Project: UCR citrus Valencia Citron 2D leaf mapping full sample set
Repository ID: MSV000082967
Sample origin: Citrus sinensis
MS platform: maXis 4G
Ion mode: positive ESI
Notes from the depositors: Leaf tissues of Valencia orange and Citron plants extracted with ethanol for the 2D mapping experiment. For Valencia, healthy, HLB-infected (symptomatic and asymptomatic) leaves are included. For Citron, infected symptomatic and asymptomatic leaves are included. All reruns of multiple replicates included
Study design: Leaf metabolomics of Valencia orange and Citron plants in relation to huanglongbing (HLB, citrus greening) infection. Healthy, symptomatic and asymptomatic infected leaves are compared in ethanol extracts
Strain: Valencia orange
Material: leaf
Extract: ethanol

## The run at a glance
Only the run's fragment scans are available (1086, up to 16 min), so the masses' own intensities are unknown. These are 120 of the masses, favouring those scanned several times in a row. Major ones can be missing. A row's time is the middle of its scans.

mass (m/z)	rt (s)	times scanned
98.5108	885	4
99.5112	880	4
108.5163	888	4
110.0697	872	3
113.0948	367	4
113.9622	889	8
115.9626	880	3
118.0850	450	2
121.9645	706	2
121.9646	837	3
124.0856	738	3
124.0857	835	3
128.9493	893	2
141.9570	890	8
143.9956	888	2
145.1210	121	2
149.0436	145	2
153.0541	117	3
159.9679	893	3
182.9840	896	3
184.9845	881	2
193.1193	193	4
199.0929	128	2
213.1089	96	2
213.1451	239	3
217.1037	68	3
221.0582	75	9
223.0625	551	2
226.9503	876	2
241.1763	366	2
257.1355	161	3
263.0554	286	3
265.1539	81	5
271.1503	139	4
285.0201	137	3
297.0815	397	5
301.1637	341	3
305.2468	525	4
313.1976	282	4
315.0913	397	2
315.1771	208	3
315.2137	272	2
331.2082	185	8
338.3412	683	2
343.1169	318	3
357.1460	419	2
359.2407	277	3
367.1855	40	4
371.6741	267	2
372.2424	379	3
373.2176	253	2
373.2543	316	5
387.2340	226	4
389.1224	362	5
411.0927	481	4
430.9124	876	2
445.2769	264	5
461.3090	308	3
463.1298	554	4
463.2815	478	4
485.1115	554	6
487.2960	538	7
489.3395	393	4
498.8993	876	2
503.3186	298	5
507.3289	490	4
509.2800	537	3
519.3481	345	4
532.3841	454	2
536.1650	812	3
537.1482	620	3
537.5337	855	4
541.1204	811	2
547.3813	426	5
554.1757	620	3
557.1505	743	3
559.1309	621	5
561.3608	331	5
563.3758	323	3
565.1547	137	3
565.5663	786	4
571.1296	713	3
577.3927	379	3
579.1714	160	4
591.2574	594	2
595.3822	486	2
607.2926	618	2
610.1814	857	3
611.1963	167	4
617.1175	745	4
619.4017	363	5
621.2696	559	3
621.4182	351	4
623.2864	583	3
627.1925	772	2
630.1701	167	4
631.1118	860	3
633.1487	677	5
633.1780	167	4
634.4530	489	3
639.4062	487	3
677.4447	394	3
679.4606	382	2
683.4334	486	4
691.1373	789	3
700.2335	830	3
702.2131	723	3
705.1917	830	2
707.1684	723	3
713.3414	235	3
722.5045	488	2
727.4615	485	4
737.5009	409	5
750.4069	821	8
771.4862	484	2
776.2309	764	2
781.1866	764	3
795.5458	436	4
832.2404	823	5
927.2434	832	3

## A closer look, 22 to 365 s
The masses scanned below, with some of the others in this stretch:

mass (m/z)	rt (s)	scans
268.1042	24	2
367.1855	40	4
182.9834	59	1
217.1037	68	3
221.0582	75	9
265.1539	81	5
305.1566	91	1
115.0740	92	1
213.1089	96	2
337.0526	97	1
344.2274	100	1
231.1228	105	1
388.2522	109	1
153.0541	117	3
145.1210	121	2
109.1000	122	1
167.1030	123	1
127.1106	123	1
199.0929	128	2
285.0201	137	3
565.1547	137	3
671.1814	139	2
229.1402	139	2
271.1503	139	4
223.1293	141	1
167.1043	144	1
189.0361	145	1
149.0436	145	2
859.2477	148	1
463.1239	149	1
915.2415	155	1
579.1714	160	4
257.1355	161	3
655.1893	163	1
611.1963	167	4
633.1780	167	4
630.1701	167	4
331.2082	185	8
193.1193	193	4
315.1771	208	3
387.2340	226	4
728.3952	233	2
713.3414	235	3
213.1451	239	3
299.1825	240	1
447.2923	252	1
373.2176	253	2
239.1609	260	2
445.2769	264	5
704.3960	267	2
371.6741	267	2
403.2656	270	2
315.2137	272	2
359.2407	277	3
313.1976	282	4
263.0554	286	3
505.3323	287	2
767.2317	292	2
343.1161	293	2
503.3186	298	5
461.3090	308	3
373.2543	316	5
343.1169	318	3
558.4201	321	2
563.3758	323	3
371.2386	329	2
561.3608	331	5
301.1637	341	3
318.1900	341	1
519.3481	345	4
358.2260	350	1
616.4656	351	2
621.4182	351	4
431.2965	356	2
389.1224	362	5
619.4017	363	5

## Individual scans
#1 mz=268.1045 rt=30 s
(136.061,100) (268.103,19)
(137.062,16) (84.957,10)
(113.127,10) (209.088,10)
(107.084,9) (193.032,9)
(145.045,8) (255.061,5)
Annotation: Tentatively Adenosine, Nc1ncnc2c1ncn2C1OC(CO)C(O)C1O or a related isomer (C10H13N5O4, [M+H]+). Estimated probability 0.53.
Possible structures for C10H13N5O4 [M+H]+ (probability):
  Adenosine, Nc1ncnc2c1ncn2C1OC(CO)C(O)C1O: 38%
  2-(6-aminopurin-9-yl)-5-methoxyoxolane-3,4-diol, COC1OC(n2cnc3c(N)ncnc32)C(O)C1O: 5%
  other: 57%

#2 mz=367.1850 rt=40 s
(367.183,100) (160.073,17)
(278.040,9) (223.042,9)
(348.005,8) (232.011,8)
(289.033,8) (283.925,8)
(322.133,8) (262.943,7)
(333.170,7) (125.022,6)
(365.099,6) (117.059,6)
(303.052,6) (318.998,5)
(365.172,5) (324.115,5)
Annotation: Ion formula C18H27N2O6+; adduct and structure open. This scan alone may not settle the call.

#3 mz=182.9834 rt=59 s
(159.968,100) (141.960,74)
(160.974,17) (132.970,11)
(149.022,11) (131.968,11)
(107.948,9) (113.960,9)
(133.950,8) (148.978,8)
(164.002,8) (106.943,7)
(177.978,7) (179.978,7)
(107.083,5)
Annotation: Likely inorganic or metal-containing ion. Estimated probability 0.80.

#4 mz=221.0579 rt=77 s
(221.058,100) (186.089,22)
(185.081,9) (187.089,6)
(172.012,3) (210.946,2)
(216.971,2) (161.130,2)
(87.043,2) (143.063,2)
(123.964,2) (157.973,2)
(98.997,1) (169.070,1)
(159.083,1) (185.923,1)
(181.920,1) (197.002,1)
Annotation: C10H10ClN4+; most likely C10H9ClN4 as [M+H]+. No structure assigned. This scan alone may not settle the call. Estimated probability 0.91.
Possible structures for C10H9ClN4 [M+H]+ (probability):
  4-N-(6-chloropyridazin-3-yl)benzene-1,4-diamine, Nc1ccc(Nc2ccc(Cl)nn2)cc1: 26%
  4-N-(5-chloropyrimidin-2-yl)benzene-1,4-diamine, Nc1ccc(Nc2ncc(Cl)cn2)cc1: 4%
  Nc1ccc(Nc2nccc(Cl)n2)cc1 (in silico): 3%
  other: 67%

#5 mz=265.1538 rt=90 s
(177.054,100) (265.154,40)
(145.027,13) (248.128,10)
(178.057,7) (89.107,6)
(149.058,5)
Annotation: [M+H]+ of C14H20N2O3: Feruloylputrescine, COc1cc(C=CC(=O)NCCCCN)ccc1O. Estimated probability 0.99. Class: Cinnamic acids and derivatives.
Possible structures for C14H20N2O3 [M+H]+ (probability):
  Feruloylputrescine, COc1cc(C=CC(=O)NCCCCN)ccc1O: 99%
  other: 1%

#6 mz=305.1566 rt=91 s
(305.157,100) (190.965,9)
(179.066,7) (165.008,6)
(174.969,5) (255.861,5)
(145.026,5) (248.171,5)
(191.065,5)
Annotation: Ion formula probably C12H26NaO7+. This ion alone may not settle the call.

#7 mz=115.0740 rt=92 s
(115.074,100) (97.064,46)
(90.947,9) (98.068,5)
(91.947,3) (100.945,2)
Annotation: C6H11O2+; most likely C6H10O2 as [M+H]+. No structure assigned. Estimated probability 0.92.
Possible structures for C6H10O2 [M+H]+ (probability):
  Hexane-2,5-dione, CC(=O)CCC(C)=O: 18%
  5-Hexanolide, CC1CCCC(=O)O1: 4%
  Gamma-Caprolactone, CCC1CCC(=O)O1: 3%
  other: 75%

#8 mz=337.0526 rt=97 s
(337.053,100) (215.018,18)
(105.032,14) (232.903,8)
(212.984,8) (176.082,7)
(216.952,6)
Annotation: Tentatively 2-benzoyloxy-3,4,5-trihydroxyhexanedioic acid, O=C(OC(C(=O)O)C(O)C(O)C(O)C(=O)O)c1ccccc1 (C13H14O9, [M+Na]+). This ion alone may not settle the call. Estimated probability 0.59.

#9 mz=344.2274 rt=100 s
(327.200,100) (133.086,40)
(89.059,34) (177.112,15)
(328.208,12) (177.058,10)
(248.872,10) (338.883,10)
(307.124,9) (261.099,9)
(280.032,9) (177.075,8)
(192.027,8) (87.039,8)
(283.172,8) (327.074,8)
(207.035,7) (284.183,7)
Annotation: [M+NH4]+ of C14H30O8: heptaethylene glycol, OCCOCCOCCOCCOCCOCCOCCO. Estimated probability 0.91. Class: Organooxygen compounds.
Possible structures for C14H30O8 [M+NH4]+ (probability):
  heptaethylene glycol, OCCOCCOCCOCCOCCOCCOCCO: 91%
  other: 9%

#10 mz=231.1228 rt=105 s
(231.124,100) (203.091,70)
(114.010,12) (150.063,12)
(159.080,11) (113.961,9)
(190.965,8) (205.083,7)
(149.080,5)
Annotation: C12H15N4O+; most likely C12H14N4O as [M+H]+. No structure assigned. This scan alone may not settle the call. Estimated probability 0.76.

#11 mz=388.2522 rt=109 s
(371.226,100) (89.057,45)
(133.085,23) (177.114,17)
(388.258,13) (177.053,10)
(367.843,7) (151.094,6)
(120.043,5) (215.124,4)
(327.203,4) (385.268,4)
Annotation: [M+NH4]+ of C16H34O9, probably Octaethylene glycol, OCCOCCOCCOCCOCCOCCOCCOCCO. Estimated probability 0.89. Class: Organooxygen compounds.
Possible structures for C16H34O9 [M+NH4]+ (probability):
  Octaethylene glycol, OCCOCCOCCOCCOCCOCCOCCOCCO: 89%
  other: 11%

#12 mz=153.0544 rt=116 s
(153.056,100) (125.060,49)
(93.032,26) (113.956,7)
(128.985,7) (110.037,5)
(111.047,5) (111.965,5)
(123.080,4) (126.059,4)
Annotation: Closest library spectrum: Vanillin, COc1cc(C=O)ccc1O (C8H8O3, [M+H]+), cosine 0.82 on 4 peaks; too weak to name it. Tentative formulas, best first: C8H9O3+ 0.91. If right, neutral C8H8O3, [M+H]+. Precursor loses CO to 125.060, C2H4O2 to 93.032.

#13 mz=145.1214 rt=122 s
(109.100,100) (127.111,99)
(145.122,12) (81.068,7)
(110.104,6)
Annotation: C8H17O2+; most likely C8H16O2 as [M+H]+. No structure assigned. Estimated probability 0.85.
Possible structures for C8H16O2 [M+H]+ (probability):
  Tetrahydro-2,5-dimethyl-2H-pyranmethanol, CC1CCC(C)(CO)OC1: 13%
  other: 87%

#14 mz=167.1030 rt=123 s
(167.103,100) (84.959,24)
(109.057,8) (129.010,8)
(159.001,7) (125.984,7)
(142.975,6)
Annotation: Appears at about the same time as scan 13, and together they fit one molecule, C8H16O2, as [M+H]+ there and [M+Na]+ here. The ion is then C8H16NaO2+.

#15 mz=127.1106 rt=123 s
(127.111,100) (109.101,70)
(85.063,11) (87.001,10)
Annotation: Elutes with scan 13, and the two masses fit one molecule, C8H16O2, as [M+H]+ there and [M+H-H2O]+ here. That would make the ion C8H15O+.

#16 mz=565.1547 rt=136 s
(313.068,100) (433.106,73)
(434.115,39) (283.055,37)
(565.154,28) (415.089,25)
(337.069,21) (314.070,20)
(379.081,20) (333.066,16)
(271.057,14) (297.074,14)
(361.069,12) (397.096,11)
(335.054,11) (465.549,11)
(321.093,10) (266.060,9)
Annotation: C26H29O14+; most likely C26H28O14 as [M+H]+. No structure assigned. Estimated probability 0.70. Class: Flavonoids.

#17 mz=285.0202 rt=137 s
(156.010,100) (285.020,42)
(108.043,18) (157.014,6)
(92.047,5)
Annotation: Tentatively Sulfaclozine, Nc1ccc(S(=O)(=O)Nc2cncc(Cl)n2)cc1 (C10H9ClN4O2S, [M+H]+). Estimated probability 0.52. Class: Benzene and substituted derivatives. This scan alone may not settle the call.
Possible structures for C10H9ClN4O2S [M+H]+ (probability):
  Sulfaclozine, Nc1ccc(S(=O)(=O)Nc2cncc(Cl)n2)cc1: 52%
  Sulfachloropyridazine, Nc1ccc(S(=O)(=O)Nc2ccc(Cl)nn2)cc1: 33%
  other: 15%

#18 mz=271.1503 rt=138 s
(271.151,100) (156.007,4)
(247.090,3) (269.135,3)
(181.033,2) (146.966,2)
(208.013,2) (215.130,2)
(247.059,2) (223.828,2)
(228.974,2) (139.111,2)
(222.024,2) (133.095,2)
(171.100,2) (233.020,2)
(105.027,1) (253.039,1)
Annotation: Ion formula probably C12H24NaO5+. This ion alone may not settle the call.

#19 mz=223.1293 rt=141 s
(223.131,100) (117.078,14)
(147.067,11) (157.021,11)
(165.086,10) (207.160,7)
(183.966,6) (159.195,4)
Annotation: Ion formula probably C11H20NaO3+. This ion alone may not settle the call.

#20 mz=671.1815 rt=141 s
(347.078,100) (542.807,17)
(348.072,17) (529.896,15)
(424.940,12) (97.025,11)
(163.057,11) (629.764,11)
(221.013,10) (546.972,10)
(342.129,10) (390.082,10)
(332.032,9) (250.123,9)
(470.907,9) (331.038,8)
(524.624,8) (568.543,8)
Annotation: C29H35O18+; most likely C29H34O18 as [M+H]+. No structure assigned. Estimated probability 0.81. Class: Flavonoids.

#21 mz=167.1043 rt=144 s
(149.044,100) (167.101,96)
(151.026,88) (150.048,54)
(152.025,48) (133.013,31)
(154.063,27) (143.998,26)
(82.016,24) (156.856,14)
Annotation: Ion formula probably C6H11N6+. This scan alone may not settle the call.

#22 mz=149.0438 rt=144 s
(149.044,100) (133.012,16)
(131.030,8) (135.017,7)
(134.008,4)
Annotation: Tentatively N-(1H-1,2,4-triazol-5-yl)acetamide, CC(=O)Nc1ncn[nH]1 (C4H6N4O, [M+Na]+).

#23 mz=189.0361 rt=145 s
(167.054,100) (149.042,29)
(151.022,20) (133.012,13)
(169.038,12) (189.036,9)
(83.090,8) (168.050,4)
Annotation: Likely siloxane background ion. Estimated probability 0.95.

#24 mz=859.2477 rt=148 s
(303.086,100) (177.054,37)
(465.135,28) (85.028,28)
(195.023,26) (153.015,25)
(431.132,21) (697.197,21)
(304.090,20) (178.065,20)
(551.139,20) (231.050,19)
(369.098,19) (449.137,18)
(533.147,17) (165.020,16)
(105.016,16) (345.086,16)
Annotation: C37H47O23+; most likely C37H46O23 as [M+H]+. No structure assigned. Estimated probability 0.92.

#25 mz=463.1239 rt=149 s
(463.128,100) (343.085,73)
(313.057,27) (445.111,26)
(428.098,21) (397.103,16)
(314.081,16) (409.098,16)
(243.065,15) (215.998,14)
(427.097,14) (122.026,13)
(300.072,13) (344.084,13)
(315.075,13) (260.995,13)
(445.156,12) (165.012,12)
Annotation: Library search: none. Tentative formulas, best first: C24H17F2N4O4+ 0.12. Precursor loses H2O to 445.111.

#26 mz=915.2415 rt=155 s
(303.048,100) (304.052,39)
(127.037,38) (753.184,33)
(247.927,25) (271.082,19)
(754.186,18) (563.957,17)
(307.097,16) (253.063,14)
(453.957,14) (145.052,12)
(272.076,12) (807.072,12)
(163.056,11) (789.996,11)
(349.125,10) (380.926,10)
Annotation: Ion formula probably C39H47O25+. Estimated probability 0.77. Class: Flavonoids.

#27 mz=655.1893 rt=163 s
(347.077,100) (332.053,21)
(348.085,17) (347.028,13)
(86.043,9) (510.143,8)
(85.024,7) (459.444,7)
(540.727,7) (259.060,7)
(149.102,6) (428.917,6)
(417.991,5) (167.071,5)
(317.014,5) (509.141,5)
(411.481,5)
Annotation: Ion formula C29H35O17+; adduct and structure open. Estimated probability 0.93. Class: Flavonoids.

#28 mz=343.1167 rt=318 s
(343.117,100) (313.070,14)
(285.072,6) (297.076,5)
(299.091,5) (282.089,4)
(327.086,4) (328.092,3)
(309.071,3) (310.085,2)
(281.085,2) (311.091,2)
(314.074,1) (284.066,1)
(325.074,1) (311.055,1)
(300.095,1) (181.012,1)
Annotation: [M+H]+ of C19H18O6: Scutellarein tetramethyl ether, COc1ccc(-c2cc(=O)c3c(OC)c(OC)c(OC)cc3o2)cc1, or an isomer much like it. Estimated probability 0.99. Class: Flavonoids.
Possible structures for C19H18O6 [M+H]+ (probability):
  Scutellarein tetramethyl ether, COc1ccc(-c2cc(=O)c3c(OC)c(OC)c(OC)cc3o2)cc1: 40%
  2-(4-hydroxy-3-methylphenyl)-5,6,7-trimethoxychromen-4-one, COc1cc2oc(-c3ccc(O)c(C)c3)cc(=O)c2c(OC)c1OC: 3%
  other: 57%

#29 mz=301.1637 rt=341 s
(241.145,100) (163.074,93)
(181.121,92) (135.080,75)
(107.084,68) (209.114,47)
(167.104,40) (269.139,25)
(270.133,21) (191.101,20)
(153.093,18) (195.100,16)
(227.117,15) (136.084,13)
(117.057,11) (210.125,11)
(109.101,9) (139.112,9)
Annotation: C15H25O6+; most likely C15H24O6 as [M+H]+. No structure assigned. Estimated probability 0.94.

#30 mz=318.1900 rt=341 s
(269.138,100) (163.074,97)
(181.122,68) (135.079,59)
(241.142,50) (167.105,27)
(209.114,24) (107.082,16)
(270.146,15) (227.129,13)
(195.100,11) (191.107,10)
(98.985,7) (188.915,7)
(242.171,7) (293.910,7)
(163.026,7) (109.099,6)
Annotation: Comes out with scan 29, and the two masses fit one molecule, C15H24O6, as [M+H]+ there and [M+NH4]+ here. That would make the ion C15H28NO6+.

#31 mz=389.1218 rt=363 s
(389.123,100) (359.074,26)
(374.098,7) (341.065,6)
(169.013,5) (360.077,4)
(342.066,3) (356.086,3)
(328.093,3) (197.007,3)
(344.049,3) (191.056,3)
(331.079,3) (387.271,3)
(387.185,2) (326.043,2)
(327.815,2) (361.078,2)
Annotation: [M+H]+ of C20H20O8: 5-Demethylnobiletin, COc1ccc(-c2cc(=O)c3c(O)c(OC)c(OC)c(OC)c3o2)cc1OC, or an isomer much like it. Estimated probability 0.92. Class: Flavonoids.
Possible structures for C20H20O8 [M+H]+ (probability):
  5-Demethylnobiletin, COc1ccc(-c2cc(=O)c3c(O)c(OC)c(OC)c(OC)c3o2)cc1OC: 47%
  UNII-8YB4C23QVN, COc1ccc(-c2cc(=O)c3c(OC)c(OC)c(O)c(OC)c3o2)cc1OC: 7%
  other: 46%

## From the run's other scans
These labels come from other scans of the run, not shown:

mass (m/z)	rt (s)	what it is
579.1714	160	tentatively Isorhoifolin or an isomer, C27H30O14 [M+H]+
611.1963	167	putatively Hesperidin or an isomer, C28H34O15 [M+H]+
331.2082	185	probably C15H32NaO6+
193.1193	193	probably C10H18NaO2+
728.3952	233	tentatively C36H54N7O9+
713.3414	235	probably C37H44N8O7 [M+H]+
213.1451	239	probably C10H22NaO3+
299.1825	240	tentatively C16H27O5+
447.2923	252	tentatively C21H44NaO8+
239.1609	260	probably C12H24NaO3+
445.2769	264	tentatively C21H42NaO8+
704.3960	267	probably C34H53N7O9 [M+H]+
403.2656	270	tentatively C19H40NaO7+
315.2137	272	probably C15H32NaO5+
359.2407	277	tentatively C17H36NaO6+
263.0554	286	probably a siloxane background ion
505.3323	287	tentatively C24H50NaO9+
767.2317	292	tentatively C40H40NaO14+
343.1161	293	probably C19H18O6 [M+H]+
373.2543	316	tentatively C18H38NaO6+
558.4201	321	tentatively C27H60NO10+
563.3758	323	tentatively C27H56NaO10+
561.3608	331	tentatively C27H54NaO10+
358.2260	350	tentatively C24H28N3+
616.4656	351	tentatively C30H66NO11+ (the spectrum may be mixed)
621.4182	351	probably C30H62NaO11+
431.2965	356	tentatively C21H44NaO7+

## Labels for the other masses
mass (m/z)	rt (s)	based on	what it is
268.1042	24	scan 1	tentatively Adenosine or an isomer, C10H13N5O4 [M+H]+
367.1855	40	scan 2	probably C18H27N2O6+
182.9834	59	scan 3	probably an inorganic or metal-containing ion
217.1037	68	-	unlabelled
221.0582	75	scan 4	probably C10H9ClN4 [M+H]+
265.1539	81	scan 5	Feruloylputrescine, C14H20N2O3 [M+H]+
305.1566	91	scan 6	tentatively C12H26NaO7+
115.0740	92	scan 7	probably C6H10O2 [M+H]+
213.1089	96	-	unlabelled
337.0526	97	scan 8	tentatively 2-benzoyloxy-3,4,5-trihydroxyhexanedioic acid, C13H14O9 [M+Na]+
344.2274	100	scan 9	heptaethylene glycol, C14H30O8 [M+NH4]+, usually a lab contaminant
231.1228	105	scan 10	probably C12H14N4O [M+H]+
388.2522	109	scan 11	likely Octaethylene glycol, C16H34O9 [M+NH4]+, usually a lab contaminant
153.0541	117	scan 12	unlabelled
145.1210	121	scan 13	probably C8H16O2 [M+H]+
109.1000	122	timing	probably [M+H-2H2O]+ of the molecule that gives 145.1210 (C8H16O2)
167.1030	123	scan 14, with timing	probably [M+Na]+ of the molecule that gives 145.1210 (C8H16O2)
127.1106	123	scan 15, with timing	probably [M+H-H2O]+ of the molecule that gives 145.1210 (C8H16O2)
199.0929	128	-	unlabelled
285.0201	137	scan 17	tentatively Sulfaclozine, C10H9ClN4O2S [M+H]+, often an added standard
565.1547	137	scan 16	probably C26H28O14 [M+H]+
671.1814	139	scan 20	probably C29H34O18 [M+H]+
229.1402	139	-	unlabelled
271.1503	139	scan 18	tentatively C12H24NaO5+
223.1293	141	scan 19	tentatively C11H20NaO3+
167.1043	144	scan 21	tentatively C6H11N6+
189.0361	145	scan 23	probably a siloxane background ion
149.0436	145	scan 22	tentatively N-(1H-1,2,4-triazol-5-yl)acetamide, C4H6N4O [M+Na]+
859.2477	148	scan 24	probably C37H46O23 [M+H]+
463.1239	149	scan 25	unlabelled
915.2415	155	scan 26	tentatively C39H47O25+
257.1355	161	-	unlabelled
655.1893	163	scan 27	C29H35O17+
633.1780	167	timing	probably [M+Na]+ of the molecule that gives 611.1963 (putatively Hesperidin or an isomer)
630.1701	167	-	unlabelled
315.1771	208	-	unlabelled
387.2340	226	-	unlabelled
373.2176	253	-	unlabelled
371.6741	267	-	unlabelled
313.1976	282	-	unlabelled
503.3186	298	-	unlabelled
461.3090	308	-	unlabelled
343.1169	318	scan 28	Scutellarein tetramethyl ether or an isomer, C19H18O6 [M+H]+
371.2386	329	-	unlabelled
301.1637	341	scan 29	probably C15H24O6 [M+H]+
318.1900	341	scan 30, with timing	probably [M+NH4]+ of the molecule that gives 301.1637 (C15H24O6)
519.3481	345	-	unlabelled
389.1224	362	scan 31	5-Demethylnobiletin or an isomer, C20H20O8 [M+H]+
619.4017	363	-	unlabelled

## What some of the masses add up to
- At 121 s, 4 masses probably come from one molecule, C8H16O2: 145.1210 [M+H]+, 167.1030 [M+Na]+, 127.1106 [M+H-H2O]+ and 109.1000 [M+H-2H2O]+.
- At 167 s, 2 masses probably come from one molecule, putatively Hesperidin or an isomer (C28H34O15): 611.1963 [M+H]+ and 633.1780 [M+Na]+.
- At 341 s, 2 masses probably come from one molecule, C15H24O6: 301.1637 [M+H]+ and 318.1900 [M+NH4]+.